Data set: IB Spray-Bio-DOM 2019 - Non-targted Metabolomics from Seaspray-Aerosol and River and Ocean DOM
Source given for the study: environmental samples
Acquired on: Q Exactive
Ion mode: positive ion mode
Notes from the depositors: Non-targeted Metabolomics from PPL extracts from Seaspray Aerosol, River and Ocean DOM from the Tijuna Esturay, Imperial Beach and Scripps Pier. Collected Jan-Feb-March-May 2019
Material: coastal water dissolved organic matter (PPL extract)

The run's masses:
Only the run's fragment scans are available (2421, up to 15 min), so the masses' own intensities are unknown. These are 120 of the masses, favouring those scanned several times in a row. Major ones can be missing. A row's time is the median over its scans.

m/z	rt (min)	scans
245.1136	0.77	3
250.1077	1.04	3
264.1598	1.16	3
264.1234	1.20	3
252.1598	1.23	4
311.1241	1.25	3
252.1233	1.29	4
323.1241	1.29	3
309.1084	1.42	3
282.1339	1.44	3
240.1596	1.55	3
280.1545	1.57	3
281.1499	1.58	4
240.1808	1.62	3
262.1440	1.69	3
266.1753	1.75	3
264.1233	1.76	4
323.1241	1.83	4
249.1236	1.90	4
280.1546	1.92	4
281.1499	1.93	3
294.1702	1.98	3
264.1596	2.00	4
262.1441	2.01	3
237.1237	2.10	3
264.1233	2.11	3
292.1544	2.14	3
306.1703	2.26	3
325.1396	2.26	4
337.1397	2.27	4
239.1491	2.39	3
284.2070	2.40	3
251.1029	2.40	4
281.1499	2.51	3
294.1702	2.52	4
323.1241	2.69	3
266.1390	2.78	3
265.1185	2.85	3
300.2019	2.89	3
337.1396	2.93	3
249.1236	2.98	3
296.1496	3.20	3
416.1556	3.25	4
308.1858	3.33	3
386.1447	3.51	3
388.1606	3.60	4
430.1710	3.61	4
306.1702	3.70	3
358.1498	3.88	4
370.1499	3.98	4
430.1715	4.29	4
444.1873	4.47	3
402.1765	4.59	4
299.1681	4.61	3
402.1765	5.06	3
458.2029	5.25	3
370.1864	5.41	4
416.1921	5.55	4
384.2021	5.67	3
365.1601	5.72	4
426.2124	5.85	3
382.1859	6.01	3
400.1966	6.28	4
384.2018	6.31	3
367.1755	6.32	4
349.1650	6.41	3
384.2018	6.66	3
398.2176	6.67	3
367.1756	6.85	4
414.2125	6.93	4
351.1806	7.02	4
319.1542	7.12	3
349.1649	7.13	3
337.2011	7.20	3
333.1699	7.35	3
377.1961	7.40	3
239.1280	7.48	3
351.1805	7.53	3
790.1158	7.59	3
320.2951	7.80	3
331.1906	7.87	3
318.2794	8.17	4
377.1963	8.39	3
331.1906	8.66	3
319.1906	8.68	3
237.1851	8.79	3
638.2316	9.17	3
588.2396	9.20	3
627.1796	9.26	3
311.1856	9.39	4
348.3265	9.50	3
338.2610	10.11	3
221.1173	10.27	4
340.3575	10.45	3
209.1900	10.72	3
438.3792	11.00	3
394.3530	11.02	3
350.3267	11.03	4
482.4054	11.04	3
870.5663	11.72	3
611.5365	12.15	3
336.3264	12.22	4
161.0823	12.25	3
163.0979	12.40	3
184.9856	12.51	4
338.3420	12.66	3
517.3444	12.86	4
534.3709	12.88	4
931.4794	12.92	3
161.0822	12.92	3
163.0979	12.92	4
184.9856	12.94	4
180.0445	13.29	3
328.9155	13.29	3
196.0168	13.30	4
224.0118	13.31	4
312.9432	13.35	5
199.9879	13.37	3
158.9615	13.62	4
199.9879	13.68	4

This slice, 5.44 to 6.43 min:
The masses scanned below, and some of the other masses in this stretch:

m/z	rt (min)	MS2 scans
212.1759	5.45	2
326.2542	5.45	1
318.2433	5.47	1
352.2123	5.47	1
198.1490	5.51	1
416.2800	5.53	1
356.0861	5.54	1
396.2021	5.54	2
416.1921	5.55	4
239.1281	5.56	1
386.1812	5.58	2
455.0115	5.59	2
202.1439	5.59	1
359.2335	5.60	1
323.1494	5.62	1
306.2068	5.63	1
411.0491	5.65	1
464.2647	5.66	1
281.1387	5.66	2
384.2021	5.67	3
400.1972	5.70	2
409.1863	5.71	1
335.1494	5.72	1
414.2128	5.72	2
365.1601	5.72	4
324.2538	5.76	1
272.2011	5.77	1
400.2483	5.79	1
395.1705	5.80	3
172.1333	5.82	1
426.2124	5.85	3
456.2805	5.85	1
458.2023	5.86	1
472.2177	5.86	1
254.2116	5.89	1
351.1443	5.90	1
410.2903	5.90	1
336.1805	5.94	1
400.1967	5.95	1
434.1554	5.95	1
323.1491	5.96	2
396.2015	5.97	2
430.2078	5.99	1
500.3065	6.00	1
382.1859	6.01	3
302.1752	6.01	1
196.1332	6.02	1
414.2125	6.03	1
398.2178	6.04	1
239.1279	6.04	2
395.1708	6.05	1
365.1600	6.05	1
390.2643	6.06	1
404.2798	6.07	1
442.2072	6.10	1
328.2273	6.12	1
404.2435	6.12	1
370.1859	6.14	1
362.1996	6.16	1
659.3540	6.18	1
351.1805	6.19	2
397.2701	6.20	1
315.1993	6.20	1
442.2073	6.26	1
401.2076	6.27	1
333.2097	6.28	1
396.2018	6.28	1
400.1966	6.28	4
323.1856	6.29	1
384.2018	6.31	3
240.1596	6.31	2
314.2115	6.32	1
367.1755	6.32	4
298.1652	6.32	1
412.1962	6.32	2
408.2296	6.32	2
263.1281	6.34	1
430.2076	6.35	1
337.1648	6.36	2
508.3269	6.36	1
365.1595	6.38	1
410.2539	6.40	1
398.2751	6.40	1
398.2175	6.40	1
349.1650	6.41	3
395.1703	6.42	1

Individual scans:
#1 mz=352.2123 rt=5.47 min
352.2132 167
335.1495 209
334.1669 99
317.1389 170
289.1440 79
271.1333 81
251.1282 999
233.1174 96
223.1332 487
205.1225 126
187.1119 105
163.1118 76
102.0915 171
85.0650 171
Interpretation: Fragments: 251.1282 C14H19O4+, 223.1332 C13H19O3+, 205.1225 C13H17O2+, 85.0650 C5H9O+. Ion formula C19H30NO5+; adduct and structure open.

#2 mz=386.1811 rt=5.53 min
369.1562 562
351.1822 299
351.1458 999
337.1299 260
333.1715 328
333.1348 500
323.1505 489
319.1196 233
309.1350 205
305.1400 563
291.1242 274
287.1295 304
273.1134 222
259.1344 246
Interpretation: Likely formula C18H24O8 ([M+NH4]+, ion C18H28NO8+).

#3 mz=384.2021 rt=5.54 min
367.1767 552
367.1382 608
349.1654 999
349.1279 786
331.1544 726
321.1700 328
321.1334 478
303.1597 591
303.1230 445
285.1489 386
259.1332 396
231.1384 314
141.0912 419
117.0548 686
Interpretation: Likely formula C19H26O7 ([M+NH4]+, ion C19H30NO7+).

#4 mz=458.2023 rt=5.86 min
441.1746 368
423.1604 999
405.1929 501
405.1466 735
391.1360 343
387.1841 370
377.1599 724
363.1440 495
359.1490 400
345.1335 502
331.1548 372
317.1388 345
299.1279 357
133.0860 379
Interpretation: Assigned product ions: 377.1599 C20H25O7+, 363.1440 C19H23O7+, 359.1490 C20H23O6+, 345.1335 C19H21O6+, 331.1548 C19H23O5+, 133.0860 C6H13O3+. Likely formula C21H28O10 ([M+NH4]+, ion C21H32NO10+).

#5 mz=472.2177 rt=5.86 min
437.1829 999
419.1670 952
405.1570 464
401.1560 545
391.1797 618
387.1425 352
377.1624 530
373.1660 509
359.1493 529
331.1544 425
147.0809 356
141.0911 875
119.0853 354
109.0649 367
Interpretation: Likely formula C22H30O10 ([M+NH4]+, ion C22H34NO10+).

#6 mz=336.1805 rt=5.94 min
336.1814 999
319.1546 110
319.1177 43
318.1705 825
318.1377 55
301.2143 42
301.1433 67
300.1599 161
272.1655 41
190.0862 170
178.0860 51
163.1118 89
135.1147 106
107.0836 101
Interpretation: Ion formula C18H26NO5+; adduct and structure open.

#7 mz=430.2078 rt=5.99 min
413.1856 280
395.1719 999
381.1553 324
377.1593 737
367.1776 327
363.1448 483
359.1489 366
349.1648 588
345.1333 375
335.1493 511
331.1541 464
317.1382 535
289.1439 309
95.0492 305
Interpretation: Losses from the precursor: H2O + NH3 to 395.1719. Likely formula C20H28O9 ([M+NH4]+, ion C20H32NO9+).

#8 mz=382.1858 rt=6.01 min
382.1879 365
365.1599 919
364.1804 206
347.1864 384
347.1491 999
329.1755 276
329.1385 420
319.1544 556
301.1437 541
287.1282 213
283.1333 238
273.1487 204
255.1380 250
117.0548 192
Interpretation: Likely formula C19H24O7 ([M+NH4]+, ion C19H28NO7+).

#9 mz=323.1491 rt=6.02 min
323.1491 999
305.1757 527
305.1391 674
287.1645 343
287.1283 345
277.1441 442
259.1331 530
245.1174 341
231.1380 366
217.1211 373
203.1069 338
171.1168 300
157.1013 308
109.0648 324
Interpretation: Losses from the precursor: H2O to 305.1391, 2 H2O to 287.1283, CH2O2 to 277.1441, CH2O2 + H2O to 259.1331. Likely formula C17H22O6 ([M+H]+, ion C17H23O6+).

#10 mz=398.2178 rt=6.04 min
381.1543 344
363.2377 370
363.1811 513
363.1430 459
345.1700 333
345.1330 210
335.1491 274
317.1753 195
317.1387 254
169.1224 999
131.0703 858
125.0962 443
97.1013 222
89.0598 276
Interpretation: Losses from the precursor: H2O + NH3 to 363.1811. Likely formula C20H28O7 ([M+NH4]+, ion C20H32NO7+).

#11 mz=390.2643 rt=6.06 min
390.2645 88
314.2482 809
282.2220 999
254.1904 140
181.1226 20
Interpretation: Fragments: 314.2482 C21H32NO+, 282.2220 C20H28N+, 254.1904 C18H24N+. Likely formula C23H35NO4 ([M+H]+, ion C23H36NO4+).

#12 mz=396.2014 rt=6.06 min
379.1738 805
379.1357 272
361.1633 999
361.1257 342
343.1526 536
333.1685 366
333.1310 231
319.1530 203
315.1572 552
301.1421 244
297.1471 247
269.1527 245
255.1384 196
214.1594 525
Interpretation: Losses from the precursor: NH3 to 379.1738, H2O + NH3 to 361.1633. Best ion formula, uncertain: C20H30NO7+. This ion alone may not settle the call.

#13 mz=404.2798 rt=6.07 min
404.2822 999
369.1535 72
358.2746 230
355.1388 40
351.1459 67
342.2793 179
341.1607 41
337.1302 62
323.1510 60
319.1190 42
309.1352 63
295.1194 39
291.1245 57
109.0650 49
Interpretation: Ion formula C24H38NO4+; adduct and structure open.
Ranked candidates for C24H34O4 [M+NH4]+: Medroxyprogesterone acetate, CC(=O)OC1(C(C)=O)CCC2C3CC(C)C4=CC(=O)CCC4(C)C3CCC21C (0.19); something else (0.81)

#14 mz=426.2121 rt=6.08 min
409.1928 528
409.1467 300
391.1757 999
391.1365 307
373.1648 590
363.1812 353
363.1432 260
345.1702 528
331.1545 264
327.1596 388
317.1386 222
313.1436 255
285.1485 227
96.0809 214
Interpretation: Ion formula C21H32NO8+; adduct and structure open.

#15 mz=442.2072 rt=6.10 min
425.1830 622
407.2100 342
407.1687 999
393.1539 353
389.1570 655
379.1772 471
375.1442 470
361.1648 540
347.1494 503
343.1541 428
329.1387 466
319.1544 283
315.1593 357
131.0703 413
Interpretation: Ion formula C21H32NO9+; adduct and structure open.

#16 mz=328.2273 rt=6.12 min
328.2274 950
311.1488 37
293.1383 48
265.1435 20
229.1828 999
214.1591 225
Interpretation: Best ion formula, uncertain: C21H30NO2+.

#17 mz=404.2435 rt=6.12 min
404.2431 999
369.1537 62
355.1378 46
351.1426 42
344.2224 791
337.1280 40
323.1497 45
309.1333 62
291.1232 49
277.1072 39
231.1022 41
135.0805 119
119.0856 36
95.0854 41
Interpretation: Losses from the precursor: C2H4O2 to 344.2224. Likely formula C23H33NO5 ([M+H]+, ion C23H34NO5+).

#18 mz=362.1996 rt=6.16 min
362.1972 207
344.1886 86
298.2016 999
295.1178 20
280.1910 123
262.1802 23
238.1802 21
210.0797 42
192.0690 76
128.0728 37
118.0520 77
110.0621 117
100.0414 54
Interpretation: Formula candidates: C17H32NO5S+ 0.44. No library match.

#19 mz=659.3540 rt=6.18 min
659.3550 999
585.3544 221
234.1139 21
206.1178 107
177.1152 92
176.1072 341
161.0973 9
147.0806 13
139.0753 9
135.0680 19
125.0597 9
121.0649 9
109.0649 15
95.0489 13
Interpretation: Losses from the precursor: C2H2O3 to 585.3544. Formula candidates: C35H51N2O10+ 0.25. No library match.

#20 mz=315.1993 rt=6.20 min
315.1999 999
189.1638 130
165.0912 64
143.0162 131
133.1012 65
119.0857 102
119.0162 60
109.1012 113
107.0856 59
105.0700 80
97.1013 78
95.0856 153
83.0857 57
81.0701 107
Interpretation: Fragments with one fitting formula: 109.1012 C8H13+, 105.0700 C8H9+, 97.1013 C7H13+, 95.0856 C7H11+, 81.0701 C6H9+. Formula candidates: C17H31O3S+ 0.40. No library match.

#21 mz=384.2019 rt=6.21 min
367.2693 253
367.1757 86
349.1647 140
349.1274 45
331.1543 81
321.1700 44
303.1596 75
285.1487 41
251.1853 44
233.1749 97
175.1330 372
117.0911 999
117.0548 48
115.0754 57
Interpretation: Losses from the precursor: H2O + NH3 to 349.1647. Likely formula C19H26O7 ([M+NH4]+, ion C19H30NO7+).

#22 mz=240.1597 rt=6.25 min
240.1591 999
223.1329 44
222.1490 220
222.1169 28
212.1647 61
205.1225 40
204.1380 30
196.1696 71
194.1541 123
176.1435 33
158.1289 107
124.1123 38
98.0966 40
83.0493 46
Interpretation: Ion formula C13H22NO3+; adduct and structure open.

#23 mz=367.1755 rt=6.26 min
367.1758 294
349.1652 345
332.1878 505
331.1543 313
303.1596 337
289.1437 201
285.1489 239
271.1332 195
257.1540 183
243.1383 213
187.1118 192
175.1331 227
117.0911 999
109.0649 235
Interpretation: Appears at about the same time as scan 21, and together they fit one molecule, C19H26O7, as [M+NH4]+ there and [M+H]+ here. The ion is then C19H27O7+.

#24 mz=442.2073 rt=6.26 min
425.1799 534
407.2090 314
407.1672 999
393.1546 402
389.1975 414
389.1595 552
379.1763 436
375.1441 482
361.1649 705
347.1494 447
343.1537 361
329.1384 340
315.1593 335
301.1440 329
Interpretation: Losses from the precursor: NH3 to 425.1799. Likely formula C21H28O9 ([M+NH4]+, ion C21H32NO9+).

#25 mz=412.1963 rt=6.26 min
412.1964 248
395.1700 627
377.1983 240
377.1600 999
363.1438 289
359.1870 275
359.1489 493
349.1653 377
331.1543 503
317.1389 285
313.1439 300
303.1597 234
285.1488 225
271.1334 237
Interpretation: Losses from the precursor: NH3 to 395.1700, H2O + NH3 to 377.1600. Formula candidates: C20H30NO8+ 0.64. If right, neutral C20H26O8, [M+NH4]+. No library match.

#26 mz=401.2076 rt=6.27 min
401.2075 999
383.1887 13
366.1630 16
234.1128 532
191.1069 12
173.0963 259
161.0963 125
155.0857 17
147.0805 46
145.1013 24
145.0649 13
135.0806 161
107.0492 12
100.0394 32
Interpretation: Assigned product ions: 234.1128 C13H16NO3+, 173.0963 C12H13O+, 161.0963 C11H13O+, 135.0806 C9H11O+. Likely formula C22H28N2O5 ([M+H]+, ion C22H29N2O5+).
Ranked candidates for C22H28N2O5 [M+H]+: CC(Cc1ccc(OCC2CNC(=O)O2)cc1)NCC(O)COc1ccccc1 (in silico) (0.20); something else (0.80)

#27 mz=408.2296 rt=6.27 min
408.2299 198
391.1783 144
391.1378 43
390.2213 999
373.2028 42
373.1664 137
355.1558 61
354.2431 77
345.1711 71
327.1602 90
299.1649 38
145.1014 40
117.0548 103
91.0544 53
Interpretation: Best ion formula, uncertain: C23H35ClNO3+. A better scan would help confirm this.

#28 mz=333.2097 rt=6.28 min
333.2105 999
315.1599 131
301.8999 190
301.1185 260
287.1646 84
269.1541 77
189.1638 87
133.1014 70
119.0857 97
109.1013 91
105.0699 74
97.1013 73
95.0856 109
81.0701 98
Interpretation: Fragments with one fitting formula: 119.0857 C9H11+, 109.1013 C8H13+, 105.0699 C8H9+, 95.0856 C7H11+, 81.0701 C6H9+. Formula: undetermined. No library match.

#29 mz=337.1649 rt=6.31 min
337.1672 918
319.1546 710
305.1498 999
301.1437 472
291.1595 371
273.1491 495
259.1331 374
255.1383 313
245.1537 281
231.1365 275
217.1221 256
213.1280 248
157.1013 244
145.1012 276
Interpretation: Losses from the precursor: H2O to 319.1546, 2 H2O to 301.1437, CH2O2 to 291.1595, CH2O2 + H2O to 273.1491. Fragments with one fitting formula: 157.1013 C12H13+, 145.1012 C11H13+. Formula: undetermined. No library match.

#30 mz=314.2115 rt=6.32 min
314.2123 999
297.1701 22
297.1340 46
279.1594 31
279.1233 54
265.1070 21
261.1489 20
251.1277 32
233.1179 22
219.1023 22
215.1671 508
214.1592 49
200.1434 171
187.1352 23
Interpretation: Likely formula C20H27NO2 ([M+H]+, ion C20H28NO2+).

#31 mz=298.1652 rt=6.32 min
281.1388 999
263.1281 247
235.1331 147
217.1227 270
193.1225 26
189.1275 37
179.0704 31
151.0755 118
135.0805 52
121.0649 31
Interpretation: Likely formula C15H20O5 ([M+NH4]+, ion C15H24NO5+).

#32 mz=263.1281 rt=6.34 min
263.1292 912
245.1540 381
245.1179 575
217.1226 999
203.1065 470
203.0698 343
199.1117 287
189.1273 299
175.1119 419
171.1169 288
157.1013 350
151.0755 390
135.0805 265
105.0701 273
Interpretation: Assigned ions: 245.1179 C15H17O3+, 217.1226 C14H17O2+, 203.1065 C13H15O2+, 175.1119 C12H15O+, 157.1013 C12H13+, 151.0755 C9H11O2+. Level 3: related to the [M+H]+ ion of a known compound, CC(C(=O)O)=C1CCC2(C)CCC(=O)C(C)C2C1=O, with -H2 (-2.0157 Da). 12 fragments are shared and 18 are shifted. That gives C15H18O4 ([M+H]+). The formula is firmer than the structure.

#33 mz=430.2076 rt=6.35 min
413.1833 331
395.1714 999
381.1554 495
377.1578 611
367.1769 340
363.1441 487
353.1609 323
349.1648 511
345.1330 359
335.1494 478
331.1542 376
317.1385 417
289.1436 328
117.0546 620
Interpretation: Fragments: 395.1714 C20H27O8+, 381.1554 C19H25O8+, 363.1441 C19H23O7+, 349.1648 C19H25O6+, 335.1494 C18H23O6+, 117.0546 C5H9O3+. Ion formula C20H32NO9+; adduct and structure open.

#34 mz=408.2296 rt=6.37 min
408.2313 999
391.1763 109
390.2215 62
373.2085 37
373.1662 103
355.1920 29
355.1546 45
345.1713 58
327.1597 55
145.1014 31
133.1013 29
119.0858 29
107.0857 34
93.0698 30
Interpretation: Best ion formula, uncertain: C23H35ClNO3+. A better scan would help confirm this.
Ranked candidates for C23H34ClNO3 [M+H]+: Pinnarine, CC1=CCC2CCCC3(CCCC3C(C)C=CC(O)C=C(Cl)CCOC1=O)N2 (0.08); CC1C=CC(O)C=C(Cl)CCOC(=O)C2CCC3CCCC4(CCCC14)N3C2 (0.03); something else (0.89)

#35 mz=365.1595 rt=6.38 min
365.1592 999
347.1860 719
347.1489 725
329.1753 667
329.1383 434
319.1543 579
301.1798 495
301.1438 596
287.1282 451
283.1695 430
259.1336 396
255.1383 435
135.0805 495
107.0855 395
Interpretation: Losses from the precursor: H2O to 347.1489, 2 H2O to 329.1383, CH2O2 to 319.1543, CH2O2 + H2O to 301.1438. Likely formula C19H24O7 ([M+H]+, ion C19H25O7+).

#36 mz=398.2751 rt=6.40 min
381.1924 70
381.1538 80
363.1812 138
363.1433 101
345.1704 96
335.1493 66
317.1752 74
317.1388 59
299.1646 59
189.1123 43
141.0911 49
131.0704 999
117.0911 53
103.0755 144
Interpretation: Assigned product ions: 189.1123 C9H17O4+, 141.0911 C8H13O2+, 131.0704 C6H11O3+, 117.0911 C6H13O2+, 103.0755 C5H11O2+. Likely formula C18H36O8 ([M+NH4]+, ion C18H40NO8+).
Ranked candidates for C18H36O8 [M+NH4]+: CC(O)COC(C)COC(C)COC(C)COC(C)COC(C)C(=O)O (in silico) (0.13); CC(O)COC(C)COC(C)COC(C)C(=O)OC(C)COC(C)CO (0.04); something else (0.83)

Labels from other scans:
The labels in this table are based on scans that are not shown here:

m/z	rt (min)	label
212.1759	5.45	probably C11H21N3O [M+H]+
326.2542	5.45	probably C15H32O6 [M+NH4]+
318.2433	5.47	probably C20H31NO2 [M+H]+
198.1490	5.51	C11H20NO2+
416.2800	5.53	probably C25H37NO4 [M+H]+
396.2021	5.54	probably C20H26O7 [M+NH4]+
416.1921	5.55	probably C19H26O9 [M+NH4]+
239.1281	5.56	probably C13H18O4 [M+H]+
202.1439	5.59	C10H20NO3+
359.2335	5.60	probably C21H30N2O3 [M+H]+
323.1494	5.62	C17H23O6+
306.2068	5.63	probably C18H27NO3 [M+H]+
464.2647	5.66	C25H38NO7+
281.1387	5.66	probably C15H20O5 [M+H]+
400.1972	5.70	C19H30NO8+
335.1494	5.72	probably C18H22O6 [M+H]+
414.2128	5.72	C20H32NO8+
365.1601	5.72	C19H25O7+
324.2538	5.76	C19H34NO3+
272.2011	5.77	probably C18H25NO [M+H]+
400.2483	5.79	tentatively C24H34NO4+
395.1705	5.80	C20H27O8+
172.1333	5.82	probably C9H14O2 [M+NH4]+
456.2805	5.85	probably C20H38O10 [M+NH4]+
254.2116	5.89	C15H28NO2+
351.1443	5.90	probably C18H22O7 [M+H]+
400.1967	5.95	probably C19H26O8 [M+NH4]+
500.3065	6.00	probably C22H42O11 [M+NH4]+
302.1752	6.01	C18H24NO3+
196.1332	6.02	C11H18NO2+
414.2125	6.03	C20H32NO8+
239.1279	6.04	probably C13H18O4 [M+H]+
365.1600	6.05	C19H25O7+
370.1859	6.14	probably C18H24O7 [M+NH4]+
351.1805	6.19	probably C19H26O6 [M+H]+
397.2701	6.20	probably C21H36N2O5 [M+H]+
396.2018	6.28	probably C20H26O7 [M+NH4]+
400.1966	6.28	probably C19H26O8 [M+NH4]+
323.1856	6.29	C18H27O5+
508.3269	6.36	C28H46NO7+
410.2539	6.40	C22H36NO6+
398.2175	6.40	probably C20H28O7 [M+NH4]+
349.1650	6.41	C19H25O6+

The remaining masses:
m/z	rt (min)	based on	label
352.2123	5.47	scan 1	C19H30NO5+
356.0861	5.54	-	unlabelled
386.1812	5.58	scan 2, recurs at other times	probably C18H24O8 [M+NH4]+ (perhaps background, or a peak's tail)
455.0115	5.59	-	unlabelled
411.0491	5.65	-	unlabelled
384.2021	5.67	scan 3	probably C19H26O7 [M+NH4]+
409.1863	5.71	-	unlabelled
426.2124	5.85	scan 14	C21H32NO8+
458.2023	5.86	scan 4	probably C21H28O10 [M+NH4]+
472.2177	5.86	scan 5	probably C22H30O10 [M+NH4]+
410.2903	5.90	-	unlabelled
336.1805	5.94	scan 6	C18H26NO5+
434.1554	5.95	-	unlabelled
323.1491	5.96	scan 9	probably C17H22O6 [M+H]+
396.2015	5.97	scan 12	tentatively C20H30NO7+
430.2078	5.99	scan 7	probably C20H28O9 [M+NH4]+
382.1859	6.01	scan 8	probably C19H24O7 [M+NH4]+
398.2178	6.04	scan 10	probably C20H28O7 [M+NH4]+
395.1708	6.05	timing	probably [M+H-H2O]+ of the molecule that gives 430.2078 (C20H28O9)
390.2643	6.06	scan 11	probably C23H35NO4 [M+H]+
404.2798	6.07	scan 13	C24H38NO4+
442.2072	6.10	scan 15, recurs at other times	C21H32NO9+ (perhaps background, or a peak's tail)
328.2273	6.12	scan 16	tentatively C21H30NO2+
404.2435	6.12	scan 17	probably C23H33NO5 [M+H]+
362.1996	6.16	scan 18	unlabelled
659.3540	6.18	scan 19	unlabelled
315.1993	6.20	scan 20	unlabelled
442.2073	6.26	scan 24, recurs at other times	probably C21H28O9 [M+NH4]+ (perhaps background, or a peak's tail)
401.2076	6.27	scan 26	probably C22H28N2O5 [M+H]+
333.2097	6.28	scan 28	unlabelled
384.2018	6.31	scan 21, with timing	probably [M+NH4]+ of the molecule that gives 367.1755 (C19H26O7)
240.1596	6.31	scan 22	C13H22NO3+
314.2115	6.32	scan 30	probably C20H27NO2 [M+H]+
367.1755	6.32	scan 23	probably C19H26O7 [M+H]+
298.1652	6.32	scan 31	probably C15H20O5 [M+NH4]+
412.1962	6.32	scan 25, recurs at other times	unlabelled (perhaps background, or a peak's tail)
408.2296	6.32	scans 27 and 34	tentatively C23H35ClNO3+
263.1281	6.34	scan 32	probably C15H18O4 [M+H]+
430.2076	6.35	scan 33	C20H32NO9+
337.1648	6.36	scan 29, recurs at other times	unlabelled (perhaps background, or a peak's tail)
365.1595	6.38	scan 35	probably C19H24O7 [M+H]+
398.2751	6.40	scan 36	probably C18H36O8 [M+NH4]+
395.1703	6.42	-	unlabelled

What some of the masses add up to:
- At 5.99 min, 2 masses probably come from one molecule, C20H28O9: 430.2078 [M+NH4]+ and 395.1708 [M+H-H2O]+.
- At 6.32 min, 2 masses probably come from one molecule, C19H26O7: 367.1755 [M+H]+ and 384.2018 [M+NH4]+.